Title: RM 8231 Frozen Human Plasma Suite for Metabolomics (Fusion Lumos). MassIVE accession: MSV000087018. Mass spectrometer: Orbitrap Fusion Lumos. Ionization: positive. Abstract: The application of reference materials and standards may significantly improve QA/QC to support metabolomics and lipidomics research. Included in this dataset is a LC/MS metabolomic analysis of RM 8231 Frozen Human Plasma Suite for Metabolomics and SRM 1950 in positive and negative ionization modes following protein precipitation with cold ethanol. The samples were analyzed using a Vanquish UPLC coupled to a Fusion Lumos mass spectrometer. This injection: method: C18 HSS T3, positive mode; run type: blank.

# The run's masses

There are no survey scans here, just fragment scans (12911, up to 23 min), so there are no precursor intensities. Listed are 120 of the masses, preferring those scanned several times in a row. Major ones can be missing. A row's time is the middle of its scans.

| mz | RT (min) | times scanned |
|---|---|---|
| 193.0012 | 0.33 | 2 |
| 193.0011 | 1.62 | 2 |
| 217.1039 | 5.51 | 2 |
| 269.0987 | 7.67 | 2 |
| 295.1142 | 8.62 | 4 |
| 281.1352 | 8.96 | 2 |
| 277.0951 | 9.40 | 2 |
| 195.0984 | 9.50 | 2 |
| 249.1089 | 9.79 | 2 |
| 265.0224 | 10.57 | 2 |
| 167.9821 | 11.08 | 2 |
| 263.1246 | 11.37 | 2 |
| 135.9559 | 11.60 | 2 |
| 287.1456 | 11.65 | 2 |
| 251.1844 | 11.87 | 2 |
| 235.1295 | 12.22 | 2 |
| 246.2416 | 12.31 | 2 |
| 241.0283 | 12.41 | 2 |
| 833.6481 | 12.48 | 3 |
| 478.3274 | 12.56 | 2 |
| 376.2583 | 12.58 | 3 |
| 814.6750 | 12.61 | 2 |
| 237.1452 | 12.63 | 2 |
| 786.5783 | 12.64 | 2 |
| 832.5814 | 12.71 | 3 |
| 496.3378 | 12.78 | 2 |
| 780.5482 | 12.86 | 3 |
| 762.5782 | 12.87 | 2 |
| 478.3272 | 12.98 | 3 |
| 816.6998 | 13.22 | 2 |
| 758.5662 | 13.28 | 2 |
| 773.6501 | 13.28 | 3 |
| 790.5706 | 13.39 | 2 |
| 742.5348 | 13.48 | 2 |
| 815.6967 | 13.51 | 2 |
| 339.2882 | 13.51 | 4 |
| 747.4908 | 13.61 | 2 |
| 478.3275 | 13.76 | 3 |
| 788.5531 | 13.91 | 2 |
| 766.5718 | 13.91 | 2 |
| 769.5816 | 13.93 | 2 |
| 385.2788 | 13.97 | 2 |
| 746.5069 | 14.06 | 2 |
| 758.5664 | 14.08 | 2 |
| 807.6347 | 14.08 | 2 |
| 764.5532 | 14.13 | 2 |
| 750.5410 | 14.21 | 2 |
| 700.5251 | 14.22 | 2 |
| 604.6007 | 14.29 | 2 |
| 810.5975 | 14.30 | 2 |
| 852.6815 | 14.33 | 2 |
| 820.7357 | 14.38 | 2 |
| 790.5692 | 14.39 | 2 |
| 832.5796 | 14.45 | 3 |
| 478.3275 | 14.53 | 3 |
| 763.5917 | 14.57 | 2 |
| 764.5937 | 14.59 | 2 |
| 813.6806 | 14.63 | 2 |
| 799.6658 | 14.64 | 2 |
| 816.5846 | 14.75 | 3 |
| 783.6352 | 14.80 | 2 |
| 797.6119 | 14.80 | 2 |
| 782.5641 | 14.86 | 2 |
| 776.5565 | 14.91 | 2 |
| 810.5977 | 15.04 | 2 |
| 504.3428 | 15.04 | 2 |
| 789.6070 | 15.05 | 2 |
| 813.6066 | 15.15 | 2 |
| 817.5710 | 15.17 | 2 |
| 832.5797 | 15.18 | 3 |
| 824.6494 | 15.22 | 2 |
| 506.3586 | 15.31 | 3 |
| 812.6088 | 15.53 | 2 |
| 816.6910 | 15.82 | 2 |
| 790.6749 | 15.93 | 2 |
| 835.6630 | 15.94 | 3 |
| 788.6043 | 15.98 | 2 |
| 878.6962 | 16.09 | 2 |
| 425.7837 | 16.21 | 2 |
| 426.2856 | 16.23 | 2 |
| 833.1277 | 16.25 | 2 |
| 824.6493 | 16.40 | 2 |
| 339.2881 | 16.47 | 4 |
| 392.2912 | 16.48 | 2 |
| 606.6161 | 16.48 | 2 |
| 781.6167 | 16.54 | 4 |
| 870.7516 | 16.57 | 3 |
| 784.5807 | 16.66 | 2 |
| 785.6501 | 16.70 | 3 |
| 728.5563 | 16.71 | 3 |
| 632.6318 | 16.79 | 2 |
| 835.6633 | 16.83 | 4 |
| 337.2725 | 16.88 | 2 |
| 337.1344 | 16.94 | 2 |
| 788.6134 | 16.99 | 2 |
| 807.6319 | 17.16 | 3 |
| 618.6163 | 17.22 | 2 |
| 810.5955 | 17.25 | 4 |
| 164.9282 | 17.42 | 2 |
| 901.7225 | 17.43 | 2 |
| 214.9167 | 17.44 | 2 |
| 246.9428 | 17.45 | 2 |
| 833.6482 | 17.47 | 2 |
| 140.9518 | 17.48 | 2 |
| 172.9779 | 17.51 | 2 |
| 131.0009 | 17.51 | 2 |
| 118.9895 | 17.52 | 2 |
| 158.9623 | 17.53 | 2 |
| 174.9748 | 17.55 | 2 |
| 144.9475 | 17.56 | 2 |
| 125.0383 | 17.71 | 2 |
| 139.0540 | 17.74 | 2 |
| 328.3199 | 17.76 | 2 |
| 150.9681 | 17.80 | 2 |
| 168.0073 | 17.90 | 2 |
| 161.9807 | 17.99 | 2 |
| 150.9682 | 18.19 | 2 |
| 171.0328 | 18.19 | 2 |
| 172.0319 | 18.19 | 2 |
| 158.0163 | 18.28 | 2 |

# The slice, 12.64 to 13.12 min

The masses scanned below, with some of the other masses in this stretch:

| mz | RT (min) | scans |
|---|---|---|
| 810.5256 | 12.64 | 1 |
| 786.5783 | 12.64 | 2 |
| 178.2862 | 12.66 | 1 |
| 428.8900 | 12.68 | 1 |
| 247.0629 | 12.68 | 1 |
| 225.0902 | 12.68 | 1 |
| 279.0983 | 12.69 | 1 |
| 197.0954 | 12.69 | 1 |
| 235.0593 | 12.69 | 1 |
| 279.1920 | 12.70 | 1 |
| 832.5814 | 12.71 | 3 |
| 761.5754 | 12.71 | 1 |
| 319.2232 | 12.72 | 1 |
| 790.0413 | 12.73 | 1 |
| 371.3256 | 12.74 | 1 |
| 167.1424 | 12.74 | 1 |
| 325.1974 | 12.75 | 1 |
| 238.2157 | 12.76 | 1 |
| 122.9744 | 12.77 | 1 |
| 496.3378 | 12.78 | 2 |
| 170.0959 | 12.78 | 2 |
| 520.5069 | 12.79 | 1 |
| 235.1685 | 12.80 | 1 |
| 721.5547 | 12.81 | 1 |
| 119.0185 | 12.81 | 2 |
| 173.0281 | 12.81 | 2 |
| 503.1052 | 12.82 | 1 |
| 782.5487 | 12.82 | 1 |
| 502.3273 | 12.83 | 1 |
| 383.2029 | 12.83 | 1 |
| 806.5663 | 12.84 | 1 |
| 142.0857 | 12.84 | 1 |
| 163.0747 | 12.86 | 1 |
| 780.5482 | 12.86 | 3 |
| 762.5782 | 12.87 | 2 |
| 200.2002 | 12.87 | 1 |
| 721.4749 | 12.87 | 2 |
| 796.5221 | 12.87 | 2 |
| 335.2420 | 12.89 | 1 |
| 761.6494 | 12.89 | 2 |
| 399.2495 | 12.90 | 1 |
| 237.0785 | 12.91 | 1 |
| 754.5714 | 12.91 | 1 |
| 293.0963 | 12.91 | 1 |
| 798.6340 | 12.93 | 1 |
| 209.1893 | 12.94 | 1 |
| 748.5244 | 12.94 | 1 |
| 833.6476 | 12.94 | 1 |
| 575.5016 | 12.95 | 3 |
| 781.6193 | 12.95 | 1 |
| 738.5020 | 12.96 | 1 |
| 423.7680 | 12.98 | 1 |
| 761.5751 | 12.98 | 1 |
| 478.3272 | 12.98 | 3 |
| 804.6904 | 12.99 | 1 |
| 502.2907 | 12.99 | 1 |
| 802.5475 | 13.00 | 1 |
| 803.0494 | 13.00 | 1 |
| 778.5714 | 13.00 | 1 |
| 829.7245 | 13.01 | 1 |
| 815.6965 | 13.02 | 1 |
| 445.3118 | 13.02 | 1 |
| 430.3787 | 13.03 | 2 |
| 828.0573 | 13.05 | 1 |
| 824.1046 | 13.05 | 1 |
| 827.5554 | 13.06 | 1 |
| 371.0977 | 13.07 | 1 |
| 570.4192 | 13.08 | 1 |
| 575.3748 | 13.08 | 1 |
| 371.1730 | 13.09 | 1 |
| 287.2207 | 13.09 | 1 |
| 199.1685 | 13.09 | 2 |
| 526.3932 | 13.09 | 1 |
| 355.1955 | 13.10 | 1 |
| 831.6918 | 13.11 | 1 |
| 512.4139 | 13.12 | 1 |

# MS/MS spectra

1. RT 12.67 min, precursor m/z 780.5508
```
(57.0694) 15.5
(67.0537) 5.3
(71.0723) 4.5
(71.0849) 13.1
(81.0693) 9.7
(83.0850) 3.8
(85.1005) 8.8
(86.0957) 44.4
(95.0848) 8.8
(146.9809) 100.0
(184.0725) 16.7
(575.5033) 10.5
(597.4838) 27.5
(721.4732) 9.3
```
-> Likely formula C42H80NO8P ([M+Na]+, ion C42H80NNaO8P+). Estimated probability 0.96. Class: Glycerophospholipids.
Peak formulas, by exact mass:
- 57.0694 C4H9+
- 67.0537 C5H7+
- 71.0849 C5H11+
- 81.0693 C6H9+
- 85.1005 C6H13+
- 86.0957 C5H12N+
- 95.0848 C7H11+
- 146.9809 C2H5NaO4P+
- 575.5033 C40H65NO+•
- 597.4838 C39H65O4+
- 721.4732 C39H71NaO8P+ loss of C3H9N

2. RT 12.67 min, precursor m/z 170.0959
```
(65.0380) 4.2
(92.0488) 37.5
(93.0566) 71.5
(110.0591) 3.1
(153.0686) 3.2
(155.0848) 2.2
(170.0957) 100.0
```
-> Composition C12H12N+; not identified further. Estimated probability 1.00. Class: Benzene and substituted derivatives.
Peak formulas, by exact mass:
- 65.0380 C5H5+
- 92.0488 C6H6N+ loss of C6H6
- 93.0566 C6H7N+•
- 153.0686 C12H9+ loss of NH3
- 170.0957 C12H12N+ precursor

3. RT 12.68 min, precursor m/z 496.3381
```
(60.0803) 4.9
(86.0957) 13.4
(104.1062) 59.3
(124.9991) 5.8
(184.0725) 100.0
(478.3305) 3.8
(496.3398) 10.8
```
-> LPC 16:0, C24H50NO7P, [M+H]+; lysophosphatidylcholine by its class-specific fragments.
Peak formulas, by exact mass:
- 60.0803 C3H10N+
- 86.0957 C5H12N+
- 104.1062 C5H14NO+
- 124.9991 C2H6O4P+
- 184.0725 C5H15NO4P+
- 496.3398 C24H51NO7P+ precursor

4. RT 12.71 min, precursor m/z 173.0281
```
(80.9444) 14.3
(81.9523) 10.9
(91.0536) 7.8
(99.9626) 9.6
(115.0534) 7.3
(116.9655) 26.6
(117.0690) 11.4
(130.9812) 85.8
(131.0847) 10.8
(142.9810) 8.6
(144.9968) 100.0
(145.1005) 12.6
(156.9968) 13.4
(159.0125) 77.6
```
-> Likely inorganic or metal-containing ion. A better scan would help confirm this. Estimated probability 0.78.

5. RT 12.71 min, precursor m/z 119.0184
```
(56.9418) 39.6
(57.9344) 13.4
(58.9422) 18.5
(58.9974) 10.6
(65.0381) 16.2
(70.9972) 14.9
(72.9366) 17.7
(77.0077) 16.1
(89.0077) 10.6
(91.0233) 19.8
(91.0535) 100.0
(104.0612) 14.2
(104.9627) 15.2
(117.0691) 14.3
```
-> Neutral losses: CO to 91.0233, CH2O to 89.0077, C2H2O to 77.0077, C2H4O2 to 58.9974.

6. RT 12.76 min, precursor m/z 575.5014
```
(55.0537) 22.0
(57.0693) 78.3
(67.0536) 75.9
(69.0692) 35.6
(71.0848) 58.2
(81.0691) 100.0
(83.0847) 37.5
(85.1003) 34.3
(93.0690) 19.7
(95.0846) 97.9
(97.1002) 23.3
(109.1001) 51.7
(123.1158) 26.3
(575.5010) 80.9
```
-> Likely formula C37H68O5 ([M+H-H2O]+, ion C37H67O4+). Estimated probability 0.95. Class: Glycerolipids.
Peak formulas, by exact mass:
- 55.0537 C4H7+
- 57.0693 C4H9+
- 67.0536 C5H7+
- 69.0692 C5H9+
- 71.0848 C5H11+
- 81.0691 C6H9+
- 83.0847 C6H11+
- 85.1003 C6H13+
- 93.0690 C7H9+
- 95.0846 C7H11+
- 97.1002 C7H13+
- 109.1001 C8H13+
- 123.1158 C9H15+
- 575.5010 C37H67O4+ precursor

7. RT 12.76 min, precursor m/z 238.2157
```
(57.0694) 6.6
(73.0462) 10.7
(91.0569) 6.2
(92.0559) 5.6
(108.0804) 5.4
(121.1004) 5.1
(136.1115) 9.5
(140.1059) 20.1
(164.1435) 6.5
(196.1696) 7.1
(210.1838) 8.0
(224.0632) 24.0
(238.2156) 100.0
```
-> Neutral losses: C2H4 to 210.1838. Small ions: 140.1059 C8H14NO+, 136.1115 C9H14N+, 121.1004 C9H13+, 108.0804 C7H10N+, 57.0694 C4H9+.

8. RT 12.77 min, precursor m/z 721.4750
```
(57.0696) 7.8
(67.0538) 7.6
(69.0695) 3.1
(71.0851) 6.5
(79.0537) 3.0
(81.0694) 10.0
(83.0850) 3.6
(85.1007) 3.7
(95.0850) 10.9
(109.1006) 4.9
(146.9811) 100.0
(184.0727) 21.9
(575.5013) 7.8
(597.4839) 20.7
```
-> Composition C39H71NaO8P+; not identified further. This ion alone may not settle the call. Estimated probability 0.94.
Peak formulas, by exact mass:
- 57.0696 C4H9+
- 67.0538 C5H7+
- 71.0851 C5H11+
- 81.0694 C6H9+
- 95.0850 C7H11+
- 109.1006 C8H13+
- 146.9811 C2H5NaO4P+
- 575.5013 C37H67O4+

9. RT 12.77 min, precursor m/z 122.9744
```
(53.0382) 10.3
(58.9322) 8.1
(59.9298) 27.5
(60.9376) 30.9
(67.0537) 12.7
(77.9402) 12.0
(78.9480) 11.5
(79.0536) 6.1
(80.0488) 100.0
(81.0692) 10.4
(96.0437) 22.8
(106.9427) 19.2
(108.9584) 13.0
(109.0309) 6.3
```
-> No annotation.

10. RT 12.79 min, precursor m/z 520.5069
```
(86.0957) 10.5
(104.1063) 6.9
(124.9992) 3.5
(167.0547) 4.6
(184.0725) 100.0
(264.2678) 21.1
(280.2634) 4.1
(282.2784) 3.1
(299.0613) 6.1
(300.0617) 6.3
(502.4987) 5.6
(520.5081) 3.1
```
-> Small ions: 104.1063 C5H14NO+, 86.0957 C5H12N+.

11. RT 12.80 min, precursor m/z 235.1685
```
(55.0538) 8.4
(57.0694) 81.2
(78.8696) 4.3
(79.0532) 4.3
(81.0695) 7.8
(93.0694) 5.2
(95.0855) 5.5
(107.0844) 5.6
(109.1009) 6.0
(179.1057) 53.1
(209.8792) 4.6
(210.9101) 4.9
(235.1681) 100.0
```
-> Likely 3,5-Ditert-butyl-4-hydroxybenzaldehyde, CC(C)(C)c1cc(C=O)cc(C(C)(C)C)c1O (C15H22O2, [M+H]+). Estimated probability 0.85.
Chance of each structure for C15H22O2 [M+H]+:
- 3,5-Ditert-butyl-4-hydroxybenzaldehyde, CC(C)(C)c1cc(C=O)cc(C(C)(C)C)c1O (85%)
- 3,5-Di-tert-butylsalicylaldehyde, CC(C)(C)c1cc(C=O)c(O)c(C(C)(C)C)c1 (6%)
- something else (9%)
Peak formulas, by exact mass:
- 55.0538 C4H7+
- 57.0694 C4H9+
- 79.0532 C6H7+
- 81.0695 C6H9+
- 93.0694 C7H9+
- 95.0855 C7H11+
- 107.0844 C8H11+
- 109.1009 C8H13+
- 179.1057 C11H15O2+ loss of C4H8
- 235.1681 C15H23O2+ precursor

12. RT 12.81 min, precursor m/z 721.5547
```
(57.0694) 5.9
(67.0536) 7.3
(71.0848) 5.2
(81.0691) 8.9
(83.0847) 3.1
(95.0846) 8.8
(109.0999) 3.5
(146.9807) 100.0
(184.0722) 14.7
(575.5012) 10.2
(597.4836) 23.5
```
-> Best ion formula, uncertain: C39H79NO8P+. What was isolated is the M+1 isotope of that ion.

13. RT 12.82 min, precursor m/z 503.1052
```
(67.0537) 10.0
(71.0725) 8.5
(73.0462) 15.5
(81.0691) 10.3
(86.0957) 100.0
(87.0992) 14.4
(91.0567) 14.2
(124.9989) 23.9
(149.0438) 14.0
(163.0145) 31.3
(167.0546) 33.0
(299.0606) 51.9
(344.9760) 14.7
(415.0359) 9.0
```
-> Likely metal adduct ion. Estimated probability 0.77.

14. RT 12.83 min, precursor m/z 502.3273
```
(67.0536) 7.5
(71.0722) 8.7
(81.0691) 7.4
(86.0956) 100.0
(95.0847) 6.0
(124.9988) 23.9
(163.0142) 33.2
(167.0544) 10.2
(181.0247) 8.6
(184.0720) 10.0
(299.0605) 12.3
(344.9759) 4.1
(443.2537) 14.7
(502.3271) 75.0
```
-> Likely formula C26H48NO6P ([M+H]+, ion C26H49NO6P+). Estimated probability 0.72. Class: Glycerophospholipids.
Peak formulas, by exact mass:
- 67.0536 C5H7+
- 81.0691 C6H9+
- 86.0956 C5H12N+
- 95.0847 C7H11+
- 124.9988 C2H6O4P+
- 163.0142 C5H8O4P+
- 181.0247 C5H10O5P+
- 184.0720 C5H15NO4P+
- 443.2537 C23H40O6P+ loss of C3H9N
- 502.3271 C26H49NO6P+ precursor

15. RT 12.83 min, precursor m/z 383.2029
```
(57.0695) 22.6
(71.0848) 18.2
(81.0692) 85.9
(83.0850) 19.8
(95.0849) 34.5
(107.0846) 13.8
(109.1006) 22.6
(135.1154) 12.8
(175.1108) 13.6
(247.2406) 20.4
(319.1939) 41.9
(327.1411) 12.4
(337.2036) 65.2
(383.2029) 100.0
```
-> Tentatively Tributyl citrate, CCCCOC(=O)CC(O)(CC(=O)OCCCC)C(=O)OCCCC (C18H32O7, [M+Na]+). A better scan would help confirm this. Estimated probability 0.52.
Chance of each structure for C18H32O7 [M+Na]+:
- Tributyl citrate, CCCCOC(=O)CC(O)(CC(=O)OCCCC)C(=O)OCCCC (52%)
- something else (48%)
Peak formulas, by exact mass:
- 57.0695 C4H9+
- 71.0848 C5H11+
- 81.0692 C6H9+
- 83.0850 C6H11+
- 95.0849 C7H11+
- 107.0846 C8H11+
- 109.1006 C8H13+
- 135.1154 C10H15+
- 175.1108 C12H15O+
- 383.2029 C18H32NaO7+ precursor

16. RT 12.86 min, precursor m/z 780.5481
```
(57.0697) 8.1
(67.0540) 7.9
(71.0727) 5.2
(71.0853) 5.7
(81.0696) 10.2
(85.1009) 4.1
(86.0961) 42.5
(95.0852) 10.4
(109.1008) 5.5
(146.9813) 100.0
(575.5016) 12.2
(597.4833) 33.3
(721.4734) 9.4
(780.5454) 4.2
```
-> Likely formula C42H80NO8P ([M+Na]+, ion C42H80NNaO8P+). Estimated probability 0.82. Class: Glycerophospholipids.
Peak formulas, by exact mass:
- 57.0697 C4H9+
- 67.0540 C5H7+
- 71.0853 C5H11+
- 81.0696 C6H9+
- 85.1009 C6H13+
- 86.0961 C5H12N+
- 95.0852 C7H11+
- 109.1008 C8H13+
- 146.9813 C2H5NaO4P+
- 721.4734 C39H71NaO8P+ loss of C3H9N
- 780.5454 C42H80NNaO8P+ precursor

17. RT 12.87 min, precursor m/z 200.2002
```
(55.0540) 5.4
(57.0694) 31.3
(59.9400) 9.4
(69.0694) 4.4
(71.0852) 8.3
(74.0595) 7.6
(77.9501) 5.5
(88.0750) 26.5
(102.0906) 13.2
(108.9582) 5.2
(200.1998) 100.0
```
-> Likely Dodecanamide, CCCCCCCCCCCC(N)=O or a close isomer (C12H25NO, [M+H]+). Estimated probability 0.73. Class: Fatty Acyls.
Peak formulas, by exact mass:
- 55.0540 C4H7+
- 57.0694 C4H9+
- 69.0694 C5H9+
- 71.0852 C5H11+
- 74.0595 C3H8NO+
- 88.0750 C4H10NO+
- 102.0906 C5H12NO+ loss of C7H14
- 200.1998 C12H26NO+ precursor

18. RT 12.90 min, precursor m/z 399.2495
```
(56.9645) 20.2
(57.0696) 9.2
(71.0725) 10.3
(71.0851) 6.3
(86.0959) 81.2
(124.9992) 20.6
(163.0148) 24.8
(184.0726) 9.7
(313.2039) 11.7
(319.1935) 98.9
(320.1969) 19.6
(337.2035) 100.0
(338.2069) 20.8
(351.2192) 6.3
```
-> Small ions: 86.0959 C5H12N+, 71.0851 C5H11+, 57.0696 C4H9+.

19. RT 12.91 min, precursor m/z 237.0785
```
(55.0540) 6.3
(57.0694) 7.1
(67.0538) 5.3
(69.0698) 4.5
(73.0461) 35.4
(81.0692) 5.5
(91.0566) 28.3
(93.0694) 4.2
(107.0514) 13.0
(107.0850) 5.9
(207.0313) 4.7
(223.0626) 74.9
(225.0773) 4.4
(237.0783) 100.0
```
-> Likely siloxane background ion. Estimated probability 0.95.

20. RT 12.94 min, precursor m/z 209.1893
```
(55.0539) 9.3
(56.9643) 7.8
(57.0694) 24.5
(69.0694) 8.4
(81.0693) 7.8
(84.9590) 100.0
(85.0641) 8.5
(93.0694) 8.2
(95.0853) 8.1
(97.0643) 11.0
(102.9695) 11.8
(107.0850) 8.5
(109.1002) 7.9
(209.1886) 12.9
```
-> Best ion formula, uncertain: C14H25O+. Some main peaks are unassigned, so the spectrum may be mixed.

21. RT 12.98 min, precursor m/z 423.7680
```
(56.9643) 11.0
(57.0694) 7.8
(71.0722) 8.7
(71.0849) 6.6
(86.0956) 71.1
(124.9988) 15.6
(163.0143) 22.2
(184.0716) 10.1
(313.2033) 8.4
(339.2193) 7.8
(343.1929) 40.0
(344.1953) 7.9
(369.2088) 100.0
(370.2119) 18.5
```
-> Small ions: 86.0956 C5H12N+, 71.0849 C5H11+, 57.0694 C4H9+.

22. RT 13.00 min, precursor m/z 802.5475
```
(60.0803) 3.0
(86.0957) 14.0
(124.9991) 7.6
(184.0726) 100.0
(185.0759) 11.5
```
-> Best ion formula, uncertain: C45H82KNO6P+. This ion alone may not settle the call. Estimated probability 0.64.
Peak formulas, by exact mass:
- 86.0957 C5H12N+

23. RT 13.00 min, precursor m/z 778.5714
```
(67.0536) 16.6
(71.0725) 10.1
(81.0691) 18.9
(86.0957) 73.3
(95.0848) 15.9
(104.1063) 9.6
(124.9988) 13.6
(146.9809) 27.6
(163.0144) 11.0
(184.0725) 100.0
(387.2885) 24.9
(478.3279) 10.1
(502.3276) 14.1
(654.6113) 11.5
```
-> Likely formula C45H80NO7P ([M+H]+, ion C45H81NO7P+). Estimated probability 0.73. Class: Glycerophospholipids.
Peak formulas, by exact mass:
- 67.0536 C5H7+
- 81.0691 C6H9+
- 86.0957 C5H12N+
- 95.0848 C7H11+
- 104.1063 C5H14NO+
- 124.9988 C2H6O4P+
- 163.0144 C5H8O4P+
- 184.0725 C5H15NO4P+
- 387.2885 C28H37N+•
- 654.6113 C44H80NO2+

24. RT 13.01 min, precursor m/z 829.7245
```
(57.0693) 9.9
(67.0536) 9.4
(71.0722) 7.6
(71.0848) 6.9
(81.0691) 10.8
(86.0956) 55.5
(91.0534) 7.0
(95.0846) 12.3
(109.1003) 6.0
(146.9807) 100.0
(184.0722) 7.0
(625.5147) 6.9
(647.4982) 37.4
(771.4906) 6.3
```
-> Small ions: 109.1003 C8H13+, 95.0846 C7H11+, 91.0534 C7H7+, 86.0956 C5H12N+, 81.0691 C6H9+, 71.0848 C5H11+, 67.0536 C5H7+, 57.0693 C4H9+.

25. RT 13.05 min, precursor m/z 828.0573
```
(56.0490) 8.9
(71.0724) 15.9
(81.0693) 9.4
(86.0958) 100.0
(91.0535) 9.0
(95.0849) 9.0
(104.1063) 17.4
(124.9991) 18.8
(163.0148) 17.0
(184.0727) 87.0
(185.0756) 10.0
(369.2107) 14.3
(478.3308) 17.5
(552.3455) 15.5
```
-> Small ions: 104.1063 C5H14NO+, 95.0849 C7H11+, 91.0535 C7H7+, 86.0958 C5H12N+, 81.0693 C6H9+, 56.0490 C3H6N+. Possible markers: 104.1063 (choline).

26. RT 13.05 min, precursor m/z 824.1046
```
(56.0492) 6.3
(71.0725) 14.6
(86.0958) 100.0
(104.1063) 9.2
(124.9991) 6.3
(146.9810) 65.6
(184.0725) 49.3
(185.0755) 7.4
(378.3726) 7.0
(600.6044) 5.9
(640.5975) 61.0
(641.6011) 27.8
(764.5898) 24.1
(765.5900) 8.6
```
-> Small ions: 104.1063 C5H14NO+, 86.0958 C5H12N+, 56.0492 C3H6N+.

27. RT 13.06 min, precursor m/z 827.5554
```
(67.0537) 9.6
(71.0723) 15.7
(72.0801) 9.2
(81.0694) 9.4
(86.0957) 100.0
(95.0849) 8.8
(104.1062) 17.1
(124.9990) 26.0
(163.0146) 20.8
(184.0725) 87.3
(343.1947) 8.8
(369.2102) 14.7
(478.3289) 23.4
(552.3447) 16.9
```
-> Small ions: 104.1062 C5H14NO+, 95.0849 C7H11+, 86.0957 C5H12N+, 81.0694 C6H9+, 72.0801 C4H10N+, 67.0537 C5H7+. Possible markers: 104.1062 (choline).

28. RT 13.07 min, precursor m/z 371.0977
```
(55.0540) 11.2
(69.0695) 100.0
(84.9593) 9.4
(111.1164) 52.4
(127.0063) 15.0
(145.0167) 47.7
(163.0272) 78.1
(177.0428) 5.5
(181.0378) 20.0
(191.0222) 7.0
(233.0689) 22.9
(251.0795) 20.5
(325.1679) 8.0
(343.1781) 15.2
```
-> Small ions: 111.1164 C8H15+, 69.0695 C5H9+, 55.0540 C4H7+.

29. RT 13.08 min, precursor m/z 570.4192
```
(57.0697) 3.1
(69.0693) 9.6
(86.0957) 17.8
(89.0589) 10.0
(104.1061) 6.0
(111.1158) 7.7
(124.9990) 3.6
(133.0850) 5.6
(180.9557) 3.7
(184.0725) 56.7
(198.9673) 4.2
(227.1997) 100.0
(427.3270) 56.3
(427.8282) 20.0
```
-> Small ions: 133.0850 C6H13O3+, 111.1158 C8H15+, 104.1061 C5H14NO+, 89.0589 C4H9O2+, 86.0957 C5H12N+, 69.0693 C5H9+.

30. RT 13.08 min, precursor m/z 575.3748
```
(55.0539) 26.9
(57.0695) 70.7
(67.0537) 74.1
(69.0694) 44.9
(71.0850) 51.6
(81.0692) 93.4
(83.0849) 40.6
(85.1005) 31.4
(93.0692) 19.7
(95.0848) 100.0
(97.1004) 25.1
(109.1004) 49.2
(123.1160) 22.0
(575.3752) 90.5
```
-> [M+Na]+ of C28H56O10; a weak lead is CCCCCCCCCCCC(=O)OCCOCCOCCOCCOCCOCCOCCOCCO or something close to it. This ion alone may not settle the call. Estimated probability 0.62.
Peak formulas, by exact mass:
- 55.0539 C4H7+
- 57.0695 C4H9+
- 67.0537 C5H7+
- 69.0694 C5H9+
- 71.0850 C5H11+
- 81.0692 C6H9+
- 83.0849 C6H11+
- 85.1005 C6H13+
- 93.0692 C7H9+
- 95.0848 C7H11+
- 97.1004 C7H13+
- 109.1004 C8H13+
- 123.1160 C9H15+
- 575.3752 C28H56NaO10+ precursor

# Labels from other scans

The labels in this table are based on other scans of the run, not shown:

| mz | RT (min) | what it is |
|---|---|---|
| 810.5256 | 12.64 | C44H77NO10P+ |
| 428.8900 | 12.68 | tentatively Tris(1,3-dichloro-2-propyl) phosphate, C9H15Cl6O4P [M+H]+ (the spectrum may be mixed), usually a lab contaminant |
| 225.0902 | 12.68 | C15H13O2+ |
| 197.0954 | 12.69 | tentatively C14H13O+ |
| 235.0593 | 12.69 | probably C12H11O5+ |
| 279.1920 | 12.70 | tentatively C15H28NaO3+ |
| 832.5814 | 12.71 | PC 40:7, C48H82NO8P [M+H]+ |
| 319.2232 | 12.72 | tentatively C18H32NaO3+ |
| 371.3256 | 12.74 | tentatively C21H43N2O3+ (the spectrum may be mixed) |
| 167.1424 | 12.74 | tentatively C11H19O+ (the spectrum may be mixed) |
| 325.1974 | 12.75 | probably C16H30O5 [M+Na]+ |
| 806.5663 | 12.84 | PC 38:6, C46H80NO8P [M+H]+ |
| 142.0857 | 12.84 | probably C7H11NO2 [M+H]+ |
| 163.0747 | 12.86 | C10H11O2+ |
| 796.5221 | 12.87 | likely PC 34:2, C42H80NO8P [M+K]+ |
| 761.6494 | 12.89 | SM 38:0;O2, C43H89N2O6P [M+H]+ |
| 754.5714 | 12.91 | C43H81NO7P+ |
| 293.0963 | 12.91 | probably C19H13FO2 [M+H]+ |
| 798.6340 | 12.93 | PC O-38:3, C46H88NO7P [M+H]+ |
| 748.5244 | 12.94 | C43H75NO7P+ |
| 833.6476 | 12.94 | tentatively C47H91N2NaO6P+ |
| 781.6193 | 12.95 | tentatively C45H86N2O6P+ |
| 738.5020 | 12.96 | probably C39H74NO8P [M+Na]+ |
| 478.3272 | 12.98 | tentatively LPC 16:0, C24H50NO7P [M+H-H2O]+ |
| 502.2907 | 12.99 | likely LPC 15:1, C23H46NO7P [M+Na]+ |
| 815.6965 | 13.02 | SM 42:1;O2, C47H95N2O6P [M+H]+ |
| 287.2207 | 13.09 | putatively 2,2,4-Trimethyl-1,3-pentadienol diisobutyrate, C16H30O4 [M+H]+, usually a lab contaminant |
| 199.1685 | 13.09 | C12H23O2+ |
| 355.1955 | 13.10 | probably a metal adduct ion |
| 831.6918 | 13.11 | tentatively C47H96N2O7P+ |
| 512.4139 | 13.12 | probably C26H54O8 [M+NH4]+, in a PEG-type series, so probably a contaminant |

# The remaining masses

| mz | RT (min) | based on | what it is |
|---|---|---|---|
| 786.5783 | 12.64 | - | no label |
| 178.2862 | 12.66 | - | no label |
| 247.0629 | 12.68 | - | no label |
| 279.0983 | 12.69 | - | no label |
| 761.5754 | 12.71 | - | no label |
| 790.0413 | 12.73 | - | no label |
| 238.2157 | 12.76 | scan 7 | no label |
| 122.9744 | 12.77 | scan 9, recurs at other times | no label (perhaps background, or a peak's tail) |
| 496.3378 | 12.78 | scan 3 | LPC 16:0, C24H50NO7P [M+H]+ |
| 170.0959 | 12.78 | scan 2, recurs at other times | C12H12N+ (perhaps background, or a peak's tail) |
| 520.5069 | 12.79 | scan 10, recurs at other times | no label (perhaps background, or a peak's tail) |
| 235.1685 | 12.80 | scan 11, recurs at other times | likely 3,5-Ditert-butyl-4-hydroxybenzaldehyde, C15H22O2 [M+H]+, usually a lab contaminant (perhaps background, or a peak's tail) |
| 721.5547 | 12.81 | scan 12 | perhaps an isotope peak of C39H79NO8P+ |
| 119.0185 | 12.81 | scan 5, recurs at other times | no label (perhaps background, or a peak's tail) |
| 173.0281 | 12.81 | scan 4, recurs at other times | probably an inorganic or metal-containing ion (perhaps background, or a peak's tail) |
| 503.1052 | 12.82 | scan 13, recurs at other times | probably a metal adduct ion (perhaps background, or a peak's tail) |
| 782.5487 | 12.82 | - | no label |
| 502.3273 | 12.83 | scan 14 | probably C26H48NO6P [M+H]+ |
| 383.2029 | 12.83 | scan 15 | tentatively Tributyl citrate, C18H32O7 [M+Na]+, usually a lab contaminant |
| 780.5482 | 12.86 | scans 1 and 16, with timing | probably [M+Na]+ of the molecule that gives 796.5221 (likely PC 34:2) |
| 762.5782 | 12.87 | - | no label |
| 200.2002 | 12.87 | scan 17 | likely Dodecanamide or an isomer, C12H25NO [M+H]+, usually a lab contaminant |
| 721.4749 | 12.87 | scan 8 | probably C39H71NaO8P+ |
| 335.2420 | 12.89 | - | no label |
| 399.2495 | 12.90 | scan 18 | no label |
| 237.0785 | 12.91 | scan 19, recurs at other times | probably a siloxane background ion (perhaps background, or a peak's tail) |
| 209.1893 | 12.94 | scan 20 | tentatively C14H25O+ (the spectrum may be mixed) |
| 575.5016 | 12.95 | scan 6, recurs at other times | probably C37H68O5 [M+H-H2O]+ (perhaps background, or a peak's tail) |
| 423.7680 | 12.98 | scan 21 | no label |
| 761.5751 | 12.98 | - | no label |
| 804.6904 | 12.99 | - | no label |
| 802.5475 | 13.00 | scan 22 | tentatively C45H82KNO6P+ |
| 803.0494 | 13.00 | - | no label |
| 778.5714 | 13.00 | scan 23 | probably C45H80NO7P [M+H]+ |
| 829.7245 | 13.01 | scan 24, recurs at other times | no label (perhaps background, or a peak's tail) |
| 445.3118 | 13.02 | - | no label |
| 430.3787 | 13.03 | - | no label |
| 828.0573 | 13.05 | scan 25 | no label |
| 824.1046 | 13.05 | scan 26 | no label |
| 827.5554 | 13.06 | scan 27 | no label |
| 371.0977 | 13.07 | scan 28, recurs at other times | no label (perhaps background, or a peak's tail) |
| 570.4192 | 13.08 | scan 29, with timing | probably [M+NH4]+ of the molecule that gives 575.3748 (tentatively CCCCCCCCCCCC(=O)OCCOCCOCCOCCOCCOCCOCCOCCO or an isomer), usually a lab contaminant |
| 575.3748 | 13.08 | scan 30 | tentatively CCCCCCCCCCCC(=O)OCCOCCOCCOCCOCCOCCOCCOCCO or an isomer, C28H56O10 [M+Na]+, usually a lab contaminant |
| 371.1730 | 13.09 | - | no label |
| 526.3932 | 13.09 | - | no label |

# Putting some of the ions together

- At 12.87 min, 2 masses probably come from one molecule, likely PC 34:2 (C42H80NO8P): 796.5221 [M+K]+ and 780.5482 [M+Na]+.
- At 13.08 min, 2 masses probably come from one molecule, tentatively CCCCCCCCCCCC(=O)OCCOCCOCCOCCOCCOCCOCCOCCO or an isomer (C28H56O10), usually a lab contaminant: 575.3748 [M+Na]+ and 570.4192 [M+NH4]+.